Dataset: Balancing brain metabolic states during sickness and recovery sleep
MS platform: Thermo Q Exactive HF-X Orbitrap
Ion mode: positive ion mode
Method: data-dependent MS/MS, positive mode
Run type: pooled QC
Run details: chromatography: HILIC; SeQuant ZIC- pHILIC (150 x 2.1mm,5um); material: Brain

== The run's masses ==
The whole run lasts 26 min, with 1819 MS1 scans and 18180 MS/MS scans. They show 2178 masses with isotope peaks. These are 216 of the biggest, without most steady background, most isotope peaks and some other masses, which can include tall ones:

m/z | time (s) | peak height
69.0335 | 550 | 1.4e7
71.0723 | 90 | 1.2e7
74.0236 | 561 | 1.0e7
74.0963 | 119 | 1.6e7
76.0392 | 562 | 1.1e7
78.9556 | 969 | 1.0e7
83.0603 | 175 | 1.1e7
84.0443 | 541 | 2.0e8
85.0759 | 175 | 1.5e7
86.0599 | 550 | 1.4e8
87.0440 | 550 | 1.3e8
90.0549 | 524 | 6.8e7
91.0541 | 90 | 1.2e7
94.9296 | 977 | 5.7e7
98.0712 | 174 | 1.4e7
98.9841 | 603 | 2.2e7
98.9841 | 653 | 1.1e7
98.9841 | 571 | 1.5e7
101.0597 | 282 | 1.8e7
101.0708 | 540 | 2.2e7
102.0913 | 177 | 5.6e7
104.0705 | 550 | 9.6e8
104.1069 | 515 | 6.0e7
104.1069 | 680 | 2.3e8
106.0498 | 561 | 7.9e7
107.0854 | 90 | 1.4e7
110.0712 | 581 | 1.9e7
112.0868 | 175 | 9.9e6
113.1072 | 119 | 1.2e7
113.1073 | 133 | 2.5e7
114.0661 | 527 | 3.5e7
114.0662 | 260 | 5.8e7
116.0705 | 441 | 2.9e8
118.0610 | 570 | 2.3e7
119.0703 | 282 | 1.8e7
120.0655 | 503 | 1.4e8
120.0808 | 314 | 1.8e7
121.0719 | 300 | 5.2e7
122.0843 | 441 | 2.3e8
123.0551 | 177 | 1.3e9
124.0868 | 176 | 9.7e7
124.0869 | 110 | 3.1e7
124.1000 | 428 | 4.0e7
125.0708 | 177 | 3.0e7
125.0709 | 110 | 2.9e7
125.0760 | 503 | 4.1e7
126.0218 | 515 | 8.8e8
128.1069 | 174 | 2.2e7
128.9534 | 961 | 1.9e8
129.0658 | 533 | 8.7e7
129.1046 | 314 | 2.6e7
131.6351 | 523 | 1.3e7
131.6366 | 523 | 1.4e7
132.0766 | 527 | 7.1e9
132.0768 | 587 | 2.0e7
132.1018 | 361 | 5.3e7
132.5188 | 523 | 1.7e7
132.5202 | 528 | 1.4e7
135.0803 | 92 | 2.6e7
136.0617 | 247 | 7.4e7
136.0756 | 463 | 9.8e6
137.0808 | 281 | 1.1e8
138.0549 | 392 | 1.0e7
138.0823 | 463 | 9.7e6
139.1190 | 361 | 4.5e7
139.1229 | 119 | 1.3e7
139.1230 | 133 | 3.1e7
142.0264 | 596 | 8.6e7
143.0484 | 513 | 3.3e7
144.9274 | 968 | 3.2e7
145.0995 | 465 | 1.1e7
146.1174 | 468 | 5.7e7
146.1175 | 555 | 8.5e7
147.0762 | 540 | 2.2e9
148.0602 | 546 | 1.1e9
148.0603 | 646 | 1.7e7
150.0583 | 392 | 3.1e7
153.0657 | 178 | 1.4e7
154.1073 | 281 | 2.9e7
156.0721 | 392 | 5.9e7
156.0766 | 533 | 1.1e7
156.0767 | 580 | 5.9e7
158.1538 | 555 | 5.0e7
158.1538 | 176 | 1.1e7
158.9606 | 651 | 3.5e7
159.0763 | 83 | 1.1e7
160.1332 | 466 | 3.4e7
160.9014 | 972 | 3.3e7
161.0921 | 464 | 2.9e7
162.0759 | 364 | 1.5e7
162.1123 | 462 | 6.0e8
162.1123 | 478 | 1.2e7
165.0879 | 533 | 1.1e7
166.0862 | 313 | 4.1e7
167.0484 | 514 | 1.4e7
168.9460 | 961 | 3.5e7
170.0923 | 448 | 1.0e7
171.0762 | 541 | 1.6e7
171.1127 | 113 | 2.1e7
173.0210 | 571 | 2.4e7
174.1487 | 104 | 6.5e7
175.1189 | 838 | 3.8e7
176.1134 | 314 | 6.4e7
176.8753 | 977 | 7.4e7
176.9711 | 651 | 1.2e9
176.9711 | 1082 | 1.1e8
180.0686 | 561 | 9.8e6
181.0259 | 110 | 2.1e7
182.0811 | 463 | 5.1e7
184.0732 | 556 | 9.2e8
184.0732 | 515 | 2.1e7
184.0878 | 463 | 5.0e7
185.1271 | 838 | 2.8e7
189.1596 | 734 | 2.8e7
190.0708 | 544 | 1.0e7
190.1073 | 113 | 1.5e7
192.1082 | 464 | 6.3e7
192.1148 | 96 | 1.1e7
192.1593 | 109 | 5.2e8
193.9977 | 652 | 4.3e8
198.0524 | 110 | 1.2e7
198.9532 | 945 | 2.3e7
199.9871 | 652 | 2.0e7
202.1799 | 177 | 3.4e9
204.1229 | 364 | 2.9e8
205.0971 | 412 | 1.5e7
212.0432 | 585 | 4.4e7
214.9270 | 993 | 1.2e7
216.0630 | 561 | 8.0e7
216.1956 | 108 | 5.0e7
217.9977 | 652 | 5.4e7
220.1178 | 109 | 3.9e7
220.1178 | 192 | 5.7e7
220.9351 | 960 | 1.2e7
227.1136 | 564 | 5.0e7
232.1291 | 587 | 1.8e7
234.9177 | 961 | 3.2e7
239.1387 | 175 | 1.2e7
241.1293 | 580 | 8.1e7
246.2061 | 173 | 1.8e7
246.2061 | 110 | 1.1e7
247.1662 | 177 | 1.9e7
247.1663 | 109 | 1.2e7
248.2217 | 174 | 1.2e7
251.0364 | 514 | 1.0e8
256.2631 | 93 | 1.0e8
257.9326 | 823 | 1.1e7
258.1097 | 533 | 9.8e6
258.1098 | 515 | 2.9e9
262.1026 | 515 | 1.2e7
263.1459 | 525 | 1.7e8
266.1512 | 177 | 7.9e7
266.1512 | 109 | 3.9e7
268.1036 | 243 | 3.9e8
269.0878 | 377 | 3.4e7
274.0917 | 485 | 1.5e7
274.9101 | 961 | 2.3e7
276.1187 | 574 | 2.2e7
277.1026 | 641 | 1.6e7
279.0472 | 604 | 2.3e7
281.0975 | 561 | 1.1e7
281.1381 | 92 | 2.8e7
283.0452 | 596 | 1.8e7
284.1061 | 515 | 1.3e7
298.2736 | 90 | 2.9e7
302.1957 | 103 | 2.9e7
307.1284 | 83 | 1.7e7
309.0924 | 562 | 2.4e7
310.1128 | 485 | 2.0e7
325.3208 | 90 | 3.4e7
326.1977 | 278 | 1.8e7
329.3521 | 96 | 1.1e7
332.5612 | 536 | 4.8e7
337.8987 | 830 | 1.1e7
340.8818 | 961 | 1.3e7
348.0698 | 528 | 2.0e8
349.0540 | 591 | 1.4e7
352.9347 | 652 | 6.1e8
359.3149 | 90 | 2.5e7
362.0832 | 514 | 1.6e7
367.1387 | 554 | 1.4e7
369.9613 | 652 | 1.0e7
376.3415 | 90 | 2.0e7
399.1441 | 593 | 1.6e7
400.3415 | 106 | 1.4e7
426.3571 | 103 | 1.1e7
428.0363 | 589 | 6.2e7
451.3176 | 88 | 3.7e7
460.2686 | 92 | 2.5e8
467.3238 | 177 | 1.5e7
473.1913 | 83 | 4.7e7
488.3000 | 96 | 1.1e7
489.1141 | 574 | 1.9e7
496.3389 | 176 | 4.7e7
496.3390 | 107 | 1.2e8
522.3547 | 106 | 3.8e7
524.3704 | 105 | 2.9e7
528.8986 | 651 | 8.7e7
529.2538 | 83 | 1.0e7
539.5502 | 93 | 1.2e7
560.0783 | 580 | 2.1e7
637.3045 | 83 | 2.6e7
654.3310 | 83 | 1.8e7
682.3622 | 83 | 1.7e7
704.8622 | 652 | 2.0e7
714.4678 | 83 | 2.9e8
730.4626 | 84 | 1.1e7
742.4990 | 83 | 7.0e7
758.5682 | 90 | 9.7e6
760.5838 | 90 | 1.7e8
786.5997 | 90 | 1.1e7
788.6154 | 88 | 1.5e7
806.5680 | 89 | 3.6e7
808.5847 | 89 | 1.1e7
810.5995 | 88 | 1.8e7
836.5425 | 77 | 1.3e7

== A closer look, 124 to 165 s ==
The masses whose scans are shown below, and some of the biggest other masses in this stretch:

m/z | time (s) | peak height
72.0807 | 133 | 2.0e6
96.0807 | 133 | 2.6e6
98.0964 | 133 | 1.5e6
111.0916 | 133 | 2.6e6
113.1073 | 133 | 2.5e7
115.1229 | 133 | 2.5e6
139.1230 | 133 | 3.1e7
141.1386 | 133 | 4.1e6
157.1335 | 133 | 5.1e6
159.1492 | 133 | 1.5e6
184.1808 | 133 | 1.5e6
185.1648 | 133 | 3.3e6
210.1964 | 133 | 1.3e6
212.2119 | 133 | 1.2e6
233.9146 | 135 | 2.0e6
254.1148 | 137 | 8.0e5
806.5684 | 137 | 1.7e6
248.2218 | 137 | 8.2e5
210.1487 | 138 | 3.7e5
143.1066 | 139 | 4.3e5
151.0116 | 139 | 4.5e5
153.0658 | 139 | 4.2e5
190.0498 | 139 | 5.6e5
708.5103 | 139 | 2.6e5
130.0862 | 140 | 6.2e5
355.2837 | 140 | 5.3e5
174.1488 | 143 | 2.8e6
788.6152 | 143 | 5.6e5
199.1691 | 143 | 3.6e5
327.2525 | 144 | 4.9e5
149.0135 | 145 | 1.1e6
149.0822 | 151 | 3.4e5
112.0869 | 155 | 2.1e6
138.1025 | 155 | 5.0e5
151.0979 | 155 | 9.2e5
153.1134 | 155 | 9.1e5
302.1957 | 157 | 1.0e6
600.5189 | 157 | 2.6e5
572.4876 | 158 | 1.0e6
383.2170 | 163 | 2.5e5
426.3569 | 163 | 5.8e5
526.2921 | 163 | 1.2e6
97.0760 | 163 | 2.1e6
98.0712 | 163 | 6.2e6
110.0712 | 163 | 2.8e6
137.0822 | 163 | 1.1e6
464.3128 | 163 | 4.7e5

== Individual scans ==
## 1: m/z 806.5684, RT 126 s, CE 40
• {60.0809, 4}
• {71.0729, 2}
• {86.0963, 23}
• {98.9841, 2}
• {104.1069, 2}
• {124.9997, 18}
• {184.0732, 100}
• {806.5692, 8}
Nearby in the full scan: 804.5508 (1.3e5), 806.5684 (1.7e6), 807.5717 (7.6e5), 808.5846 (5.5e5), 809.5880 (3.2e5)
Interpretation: Level 3: PC 38:6 | C46H80NO8P | [M+H]+.
Peak formulas, by exact mass: m/z 86.0963 C5H12N+ | m/z 124.9997 C2H6O4P+ | m/z 184.0732 C5H15NO4P+ | m/z 806.5692 precursor

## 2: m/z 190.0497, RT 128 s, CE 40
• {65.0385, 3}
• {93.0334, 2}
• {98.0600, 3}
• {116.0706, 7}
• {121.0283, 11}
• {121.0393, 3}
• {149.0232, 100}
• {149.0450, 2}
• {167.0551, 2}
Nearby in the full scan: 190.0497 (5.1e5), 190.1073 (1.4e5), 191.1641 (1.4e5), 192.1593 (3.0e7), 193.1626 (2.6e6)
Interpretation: Composition C10H8NO3+; not identified further. Estimated probability 0.99.
Peak formulas, by exact mass: m/z 121.0283 C7H5O2+ (loss of C3H3NO) | m/z 149.0232 C8H5O3+ (loss of C2H3N)

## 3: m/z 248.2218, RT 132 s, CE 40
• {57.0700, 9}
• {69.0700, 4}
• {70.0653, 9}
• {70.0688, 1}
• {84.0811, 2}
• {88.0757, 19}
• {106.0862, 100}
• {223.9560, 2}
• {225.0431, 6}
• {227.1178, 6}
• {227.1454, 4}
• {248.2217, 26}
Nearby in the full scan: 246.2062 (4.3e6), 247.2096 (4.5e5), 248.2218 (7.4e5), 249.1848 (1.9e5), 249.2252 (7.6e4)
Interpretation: Composition C13H30NO3+; not identified further. Estimated probability 0.99. Likely class: Organonitrogen compounds.
Peak formulas, by exact mass: m/z 57.0700 C4H9+ | m/z 69.0700 C5H9+ | m/z 70.0653 C4H8N+ | m/z 88.0757 C4H10NO+ | m/z 106.0862 C4H12NO2+ | m/z 248.2217 precursor

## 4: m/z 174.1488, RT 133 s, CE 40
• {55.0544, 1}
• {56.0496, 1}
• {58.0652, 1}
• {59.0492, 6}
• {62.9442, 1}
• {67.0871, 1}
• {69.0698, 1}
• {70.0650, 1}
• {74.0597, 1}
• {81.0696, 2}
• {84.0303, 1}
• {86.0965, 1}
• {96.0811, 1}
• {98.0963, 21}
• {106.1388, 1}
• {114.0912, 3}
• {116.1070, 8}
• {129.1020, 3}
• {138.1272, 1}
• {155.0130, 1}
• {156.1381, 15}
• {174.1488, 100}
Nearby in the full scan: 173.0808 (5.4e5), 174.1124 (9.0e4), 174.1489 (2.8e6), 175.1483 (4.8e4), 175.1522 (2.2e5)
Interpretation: Composition C9H20NO2+; not identified further. Estimated probability 1.00.
Peak formulas, by exact mass: m/z 55.0544 C4H7+ | m/z 56.0496 C3H6N+ | m/z 58.0652 C3H8N+ | m/z 59.0492 C3H7O+ | m/z 69.0698 C5H9+ | m/z 70.0650 C4H8N+ | m/z 74.0597 C3H8NO+ | m/z 81.0696 C6H9+ | m/z 86.0965 C5H12N+ (loss of C4H8O2) | m/z 98.0963 C6H12N+ (loss of C3H8O2) | m/z 114.0912 C6H12NO+ (loss of C3H8O) | m/z 116.1070 C6H14NO+ (loss of C3H6O) | m/z 138.1272 C9H16N+ (loss of 2 H2O) | m/z 156.1381 C9H18NO+ (loss of H2O) | m/z 174.1488 precursor

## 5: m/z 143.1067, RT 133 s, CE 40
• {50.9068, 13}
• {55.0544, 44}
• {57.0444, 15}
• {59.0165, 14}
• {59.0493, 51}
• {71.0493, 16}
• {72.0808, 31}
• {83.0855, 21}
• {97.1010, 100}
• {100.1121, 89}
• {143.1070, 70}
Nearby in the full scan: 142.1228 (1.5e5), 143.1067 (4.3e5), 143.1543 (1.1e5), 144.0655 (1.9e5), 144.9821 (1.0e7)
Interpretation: Composition C8H15O2+; not identified further. Estimated probability 1.00.
Peak formulas, by exact mass: m/z 55.0544 C4H7+ (loss of C4H8O2) | m/z 59.0493 C3H7O+ (loss of C5H8O) | m/z 71.0493 C4H7O+ (loss of C4H8O) | m/z 83.0855 C6H11+ (loss of C2H4O2) | m/z 97.1010 C7H13+ (loss of CH2O2) | m/z 143.1070 precursor

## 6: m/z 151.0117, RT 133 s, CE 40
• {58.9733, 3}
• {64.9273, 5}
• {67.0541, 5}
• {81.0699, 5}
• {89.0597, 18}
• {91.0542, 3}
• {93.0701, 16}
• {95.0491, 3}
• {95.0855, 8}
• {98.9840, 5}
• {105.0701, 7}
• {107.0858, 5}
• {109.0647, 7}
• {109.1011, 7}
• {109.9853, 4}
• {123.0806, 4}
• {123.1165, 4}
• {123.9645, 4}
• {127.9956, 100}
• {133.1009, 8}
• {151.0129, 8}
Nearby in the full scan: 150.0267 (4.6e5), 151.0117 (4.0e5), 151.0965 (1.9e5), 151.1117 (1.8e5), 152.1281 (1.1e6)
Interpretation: Unknown.

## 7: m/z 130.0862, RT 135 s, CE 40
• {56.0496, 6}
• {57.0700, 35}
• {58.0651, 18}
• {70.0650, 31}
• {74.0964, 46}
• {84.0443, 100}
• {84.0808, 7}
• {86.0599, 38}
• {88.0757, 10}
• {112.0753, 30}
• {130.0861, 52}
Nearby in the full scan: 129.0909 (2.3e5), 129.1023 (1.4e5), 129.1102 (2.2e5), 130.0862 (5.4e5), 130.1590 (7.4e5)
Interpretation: C6H12NO2+; most likely C6H11NO2 as [M+H]+. No structure assigned. Estimated probability 0.92.
Peak formulas, by exact mass: m/z 56.0496 C3H6N+ (loss of C3H6O2) | m/z 57.0700 C4H9+ (loss of C2H3NO2) | m/z 58.0651 C3H8N+ (loss of C3H4O2) | m/z 70.0650 C4H8N+ (loss of C2H4O2) | m/z 74.0964 C4H12N+ (loss of C2O2) | m/z 84.0443 C4H6NO+ (loss of C2H6O) | m/z 84.0808 C5H10N+ (loss of CH2O2) | m/z 86.0599 C4H8NO+ (loss of C2H4O) | m/z 88.0757 C4H10NO+ (loss of C2H2O) | m/z 112.0753 C6H10NO+ (loss of H2O) | m/z 130.0861 precursor

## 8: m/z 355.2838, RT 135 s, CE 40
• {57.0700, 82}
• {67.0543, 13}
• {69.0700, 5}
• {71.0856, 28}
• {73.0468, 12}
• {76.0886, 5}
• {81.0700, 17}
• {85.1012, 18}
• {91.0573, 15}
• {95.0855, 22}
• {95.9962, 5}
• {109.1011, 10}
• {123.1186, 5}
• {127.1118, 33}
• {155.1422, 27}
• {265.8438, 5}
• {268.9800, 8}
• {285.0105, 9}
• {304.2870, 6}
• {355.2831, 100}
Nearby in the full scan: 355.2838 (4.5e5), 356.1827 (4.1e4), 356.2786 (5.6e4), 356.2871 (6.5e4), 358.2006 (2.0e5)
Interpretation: Composition C21H39O4+; not identified further. May be an in-source fragment. Estimated probability 0.98.
Peak formulas, by exact mass: m/z 57.0700 C4H9+ | m/z 67.0543 C5H7+ | m/z 69.0700 C5H9+ | m/z 71.0856 C5H11+ | m/z 81.0700 C6H9+ | m/z 85.1012 C6H13+ | m/z 95.0855 C7H11+ | m/z 109.1011 C8H13+ | m/z 127.1118 C8H15O+ | m/z 155.1422 C10H19O+ | m/z 355.2831 precursor

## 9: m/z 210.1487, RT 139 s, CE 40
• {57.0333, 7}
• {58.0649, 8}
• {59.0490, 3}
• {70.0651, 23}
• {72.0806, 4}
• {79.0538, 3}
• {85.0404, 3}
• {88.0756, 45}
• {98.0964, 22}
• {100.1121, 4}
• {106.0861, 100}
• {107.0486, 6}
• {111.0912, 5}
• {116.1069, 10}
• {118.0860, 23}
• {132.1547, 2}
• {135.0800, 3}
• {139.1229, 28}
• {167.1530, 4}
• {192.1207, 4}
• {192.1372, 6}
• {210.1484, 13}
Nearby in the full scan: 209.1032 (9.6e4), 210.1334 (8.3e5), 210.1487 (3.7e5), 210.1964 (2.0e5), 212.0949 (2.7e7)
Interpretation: C12H20NO2+; most likely C12H19NO2 as [M+H]+. No structure assigned. Estimated probability 0.70. The spectrum may be mixed.
Peak formulas, by exact mass: m/z 57.0333 C3H5O+ | m/z 58.0649 C3H8N+ | m/z 70.0651 C4H8N+ | m/z 72.0806 C4H10N+ | m/z 88.0756 C4H10NO+ | m/z 98.0964 C6H12N+ | m/z 100.1121 C6H14N+ | m/z 106.0861 C4H12NO2+ | m/z 107.0486 C7H7O+ | m/z 116.1069 C6H14NO+ (loss of C6H6O) | m/z 118.0860 C5H12NO2+ (loss of C7H8) | m/z 192.1372 C12H18NO+ (loss of H2O) | m/z 210.1484 precursor
Candidates for C12H19NO2 [M+H]+, with the chance of each: 1-(1-phenoxypropan-2-ylamino)propan-2-ol, CC(O)CNC(C)COc1ccccc1: 0.16 | other: 0.84

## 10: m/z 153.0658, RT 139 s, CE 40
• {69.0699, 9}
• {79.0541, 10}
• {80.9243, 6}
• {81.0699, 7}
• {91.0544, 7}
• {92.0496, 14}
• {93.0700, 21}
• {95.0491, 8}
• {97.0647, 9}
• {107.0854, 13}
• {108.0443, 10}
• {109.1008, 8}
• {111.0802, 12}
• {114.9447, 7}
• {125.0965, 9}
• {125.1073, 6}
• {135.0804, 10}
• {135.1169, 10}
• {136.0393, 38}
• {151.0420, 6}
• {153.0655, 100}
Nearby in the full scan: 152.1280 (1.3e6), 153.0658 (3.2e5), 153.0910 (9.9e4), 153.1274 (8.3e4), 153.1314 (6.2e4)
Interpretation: C7H9N2O2+; most likely C7H8N2O2 as [M+H]+. No structure assigned.

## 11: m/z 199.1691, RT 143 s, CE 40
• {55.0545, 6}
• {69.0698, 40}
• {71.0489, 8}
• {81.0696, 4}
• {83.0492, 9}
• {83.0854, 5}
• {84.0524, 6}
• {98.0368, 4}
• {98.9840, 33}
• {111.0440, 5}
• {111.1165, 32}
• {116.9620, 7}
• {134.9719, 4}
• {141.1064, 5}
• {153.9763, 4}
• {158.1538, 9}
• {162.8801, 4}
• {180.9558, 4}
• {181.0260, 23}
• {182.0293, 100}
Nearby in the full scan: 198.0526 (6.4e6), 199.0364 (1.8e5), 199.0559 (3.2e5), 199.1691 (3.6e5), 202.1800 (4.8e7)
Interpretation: Ion formula probably C12H23O2+. Much of the strong signal is not assigned to this ion. The spectrum may be mixed.

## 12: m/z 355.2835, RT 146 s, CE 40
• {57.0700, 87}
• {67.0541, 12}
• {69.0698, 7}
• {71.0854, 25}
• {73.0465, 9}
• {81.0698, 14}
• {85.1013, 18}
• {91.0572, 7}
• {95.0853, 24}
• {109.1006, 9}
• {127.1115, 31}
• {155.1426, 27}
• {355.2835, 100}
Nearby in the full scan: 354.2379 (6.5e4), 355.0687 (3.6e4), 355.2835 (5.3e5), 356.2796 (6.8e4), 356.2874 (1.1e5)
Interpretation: Composition C21H39O4+; not identified further. May be an in-source fragment. Estimated probability 0.98.
Peak formulas, by exact mass: m/z 57.0700 C4H9+ | m/z 67.0541 C5H7+ | m/z 69.0698 C5H9+ | m/z 71.0854 C5H11+ | m/z 81.0698 C6H9+ | m/z 85.1013 C6H13+ | m/z 95.0853 C7H11+ | m/z 109.1006 C8H13+ | m/z 127.1115 C8H15O+ | m/z 155.1426 C10H19O+ | m/z 355.2835 precursor

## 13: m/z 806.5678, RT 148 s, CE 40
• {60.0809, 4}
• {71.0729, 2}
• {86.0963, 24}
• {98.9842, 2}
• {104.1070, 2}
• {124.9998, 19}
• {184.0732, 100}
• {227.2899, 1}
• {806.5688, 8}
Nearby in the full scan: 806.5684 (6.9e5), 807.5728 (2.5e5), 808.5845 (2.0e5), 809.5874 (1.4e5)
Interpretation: Fragments are those of a phosphatidylcholine. Mass fits PC 38:6, C46H80NO8P, as [M+H]+.
Peak formulas, by exact mass: m/z 86.0963 C5H12N+ | m/z 124.9998 C2H6O4P+ | m/z 184.0732 C5H15NO4P+ | m/z 806.5688 precursor

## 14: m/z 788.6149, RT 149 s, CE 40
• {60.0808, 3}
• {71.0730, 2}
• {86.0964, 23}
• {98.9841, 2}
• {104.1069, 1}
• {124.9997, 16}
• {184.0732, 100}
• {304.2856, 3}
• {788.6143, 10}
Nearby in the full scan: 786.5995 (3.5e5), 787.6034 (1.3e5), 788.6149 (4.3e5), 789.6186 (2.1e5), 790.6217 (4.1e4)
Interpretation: PC 36:1, C44H86NO8P, [M+H]+; phosphatidylcholine by its class-specific fragments.
Peak formulas, by exact mass: m/z 86.0964 C5H12N+ | m/z 124.9997 C2H6O4P+ | m/z 184.0732 C5H15NO4P+ | m/z 788.6143 precursor

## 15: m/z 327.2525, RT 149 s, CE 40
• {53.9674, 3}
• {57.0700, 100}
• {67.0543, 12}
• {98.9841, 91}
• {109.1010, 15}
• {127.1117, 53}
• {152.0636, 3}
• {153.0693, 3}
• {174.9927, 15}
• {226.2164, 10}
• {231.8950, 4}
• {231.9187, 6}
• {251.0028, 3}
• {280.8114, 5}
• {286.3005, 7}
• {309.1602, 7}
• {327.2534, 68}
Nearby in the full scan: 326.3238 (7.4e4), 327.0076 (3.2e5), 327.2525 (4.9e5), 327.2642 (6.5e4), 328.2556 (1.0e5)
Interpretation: Composition C19H35O4+; not identified further. May be an in-source fragment. Estimated probability 0.98.
Peak formulas, by exact mass: m/z 57.0700 C4H9+ | m/z 67.0543 C5H7+ | m/z 109.1010 C8H13+ | m/z 127.1117 C8H15O+ | m/z 327.2534 precursor

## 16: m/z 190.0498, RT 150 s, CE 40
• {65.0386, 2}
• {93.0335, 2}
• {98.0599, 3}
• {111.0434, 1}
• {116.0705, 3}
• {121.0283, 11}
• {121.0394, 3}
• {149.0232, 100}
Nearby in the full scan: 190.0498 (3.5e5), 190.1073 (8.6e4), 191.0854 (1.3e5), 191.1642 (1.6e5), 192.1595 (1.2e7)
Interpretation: Composition C10H8NO3+; not identified further. Estimated probability 0.99.
Peak formulas, by exact mass: m/z 121.0283 C7H5O2+ (loss of C3H3NO) | m/z 149.0232 C8H5O3+ (loss of C2H3N)

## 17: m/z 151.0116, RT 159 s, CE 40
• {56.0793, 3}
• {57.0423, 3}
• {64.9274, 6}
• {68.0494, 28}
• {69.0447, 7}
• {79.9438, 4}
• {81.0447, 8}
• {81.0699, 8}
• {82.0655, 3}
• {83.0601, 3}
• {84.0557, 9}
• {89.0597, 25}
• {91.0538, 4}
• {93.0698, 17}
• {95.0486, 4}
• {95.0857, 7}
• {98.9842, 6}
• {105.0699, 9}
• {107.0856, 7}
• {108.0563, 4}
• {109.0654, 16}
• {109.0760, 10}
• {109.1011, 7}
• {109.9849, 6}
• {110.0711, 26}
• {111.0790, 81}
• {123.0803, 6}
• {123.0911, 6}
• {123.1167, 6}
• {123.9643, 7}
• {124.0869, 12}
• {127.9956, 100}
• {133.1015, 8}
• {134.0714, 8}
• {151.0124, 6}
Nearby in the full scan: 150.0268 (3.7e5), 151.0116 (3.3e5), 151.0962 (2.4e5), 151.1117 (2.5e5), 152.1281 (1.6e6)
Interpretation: No annotation. The spectrum may be mixed.

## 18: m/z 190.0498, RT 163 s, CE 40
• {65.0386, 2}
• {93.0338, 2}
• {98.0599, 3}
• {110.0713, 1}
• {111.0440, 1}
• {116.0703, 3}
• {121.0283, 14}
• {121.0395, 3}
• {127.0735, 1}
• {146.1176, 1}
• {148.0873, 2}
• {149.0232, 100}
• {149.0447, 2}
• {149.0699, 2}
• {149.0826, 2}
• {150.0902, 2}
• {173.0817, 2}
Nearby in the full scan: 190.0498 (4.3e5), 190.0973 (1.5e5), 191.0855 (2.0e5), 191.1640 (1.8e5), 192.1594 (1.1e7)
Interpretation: Composition C10H8NO3+; not identified further. Estimated probability 0.99.
Peak formulas, by exact mass: m/z 121.0283 C7H5O2+ (loss of C3H3NO) | m/z 149.0232 C8H5O3+ (loss of C2H3N)

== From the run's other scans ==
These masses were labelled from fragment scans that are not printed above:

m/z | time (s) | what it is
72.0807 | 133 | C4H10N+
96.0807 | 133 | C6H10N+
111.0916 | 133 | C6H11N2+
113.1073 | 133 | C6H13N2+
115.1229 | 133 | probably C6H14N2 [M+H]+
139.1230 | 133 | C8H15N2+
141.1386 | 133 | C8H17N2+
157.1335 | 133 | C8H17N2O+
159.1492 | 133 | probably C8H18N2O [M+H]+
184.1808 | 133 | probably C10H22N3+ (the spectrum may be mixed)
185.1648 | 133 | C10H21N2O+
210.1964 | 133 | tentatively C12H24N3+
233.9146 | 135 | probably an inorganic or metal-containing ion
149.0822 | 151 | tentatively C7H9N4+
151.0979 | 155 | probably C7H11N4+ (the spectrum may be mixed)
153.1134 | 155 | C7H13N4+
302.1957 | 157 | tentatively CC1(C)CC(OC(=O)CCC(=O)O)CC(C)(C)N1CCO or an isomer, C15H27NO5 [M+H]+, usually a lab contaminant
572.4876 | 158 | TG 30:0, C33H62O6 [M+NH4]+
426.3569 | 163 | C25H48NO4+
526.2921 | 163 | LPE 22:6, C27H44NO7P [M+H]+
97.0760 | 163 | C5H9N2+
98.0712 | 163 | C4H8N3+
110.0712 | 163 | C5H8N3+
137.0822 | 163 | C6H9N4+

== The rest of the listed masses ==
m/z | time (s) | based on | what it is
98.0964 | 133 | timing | probably [M+H-NH3]+ of the molecule that gives 115.1229 (C6H14N2)
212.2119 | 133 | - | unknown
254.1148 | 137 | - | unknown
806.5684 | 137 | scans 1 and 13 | PC 38:6, C46H80NO8P [M+H]+
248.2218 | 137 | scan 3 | C13H30NO3+
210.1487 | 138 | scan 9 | probably C12H19NO2 [M+H]+ (the spectrum may be mixed)
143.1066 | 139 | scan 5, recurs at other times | C8H15O2+ (perhaps background, or a peak's tail)
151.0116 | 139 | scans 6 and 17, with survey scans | probably an isotope peak of 149.0135
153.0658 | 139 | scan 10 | probably C7H8N2O2 [M+H]+
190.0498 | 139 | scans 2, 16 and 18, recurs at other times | C10H8NO3+ (perhaps background, or a peak's tail)
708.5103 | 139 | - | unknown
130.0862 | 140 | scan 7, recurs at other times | probably C6H11NO2 [M+H]+ (perhaps background, or a peak's tail)
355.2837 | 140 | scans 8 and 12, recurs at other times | C21H39O4+ (perhaps background, or a peak's tail)
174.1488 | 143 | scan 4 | C9H20NO2+
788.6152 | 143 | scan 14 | PC 36:1, C44H86NO8P [M+H]+
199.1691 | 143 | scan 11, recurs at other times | tentatively C12H23O2+ (the spectrum may be mixed) (perhaps background, or a peak's tail)
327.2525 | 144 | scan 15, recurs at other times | probably C19H35O4+ (perhaps background, or a peak's tail)
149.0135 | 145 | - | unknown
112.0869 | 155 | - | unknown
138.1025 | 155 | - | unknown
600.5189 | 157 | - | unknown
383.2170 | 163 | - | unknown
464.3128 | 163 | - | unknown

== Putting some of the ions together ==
- At 133 s, 2 masses probably come from one molecule, C6H14N2: 115.1229 [M+H]+ and 98.0964 [M+H-NH3]+.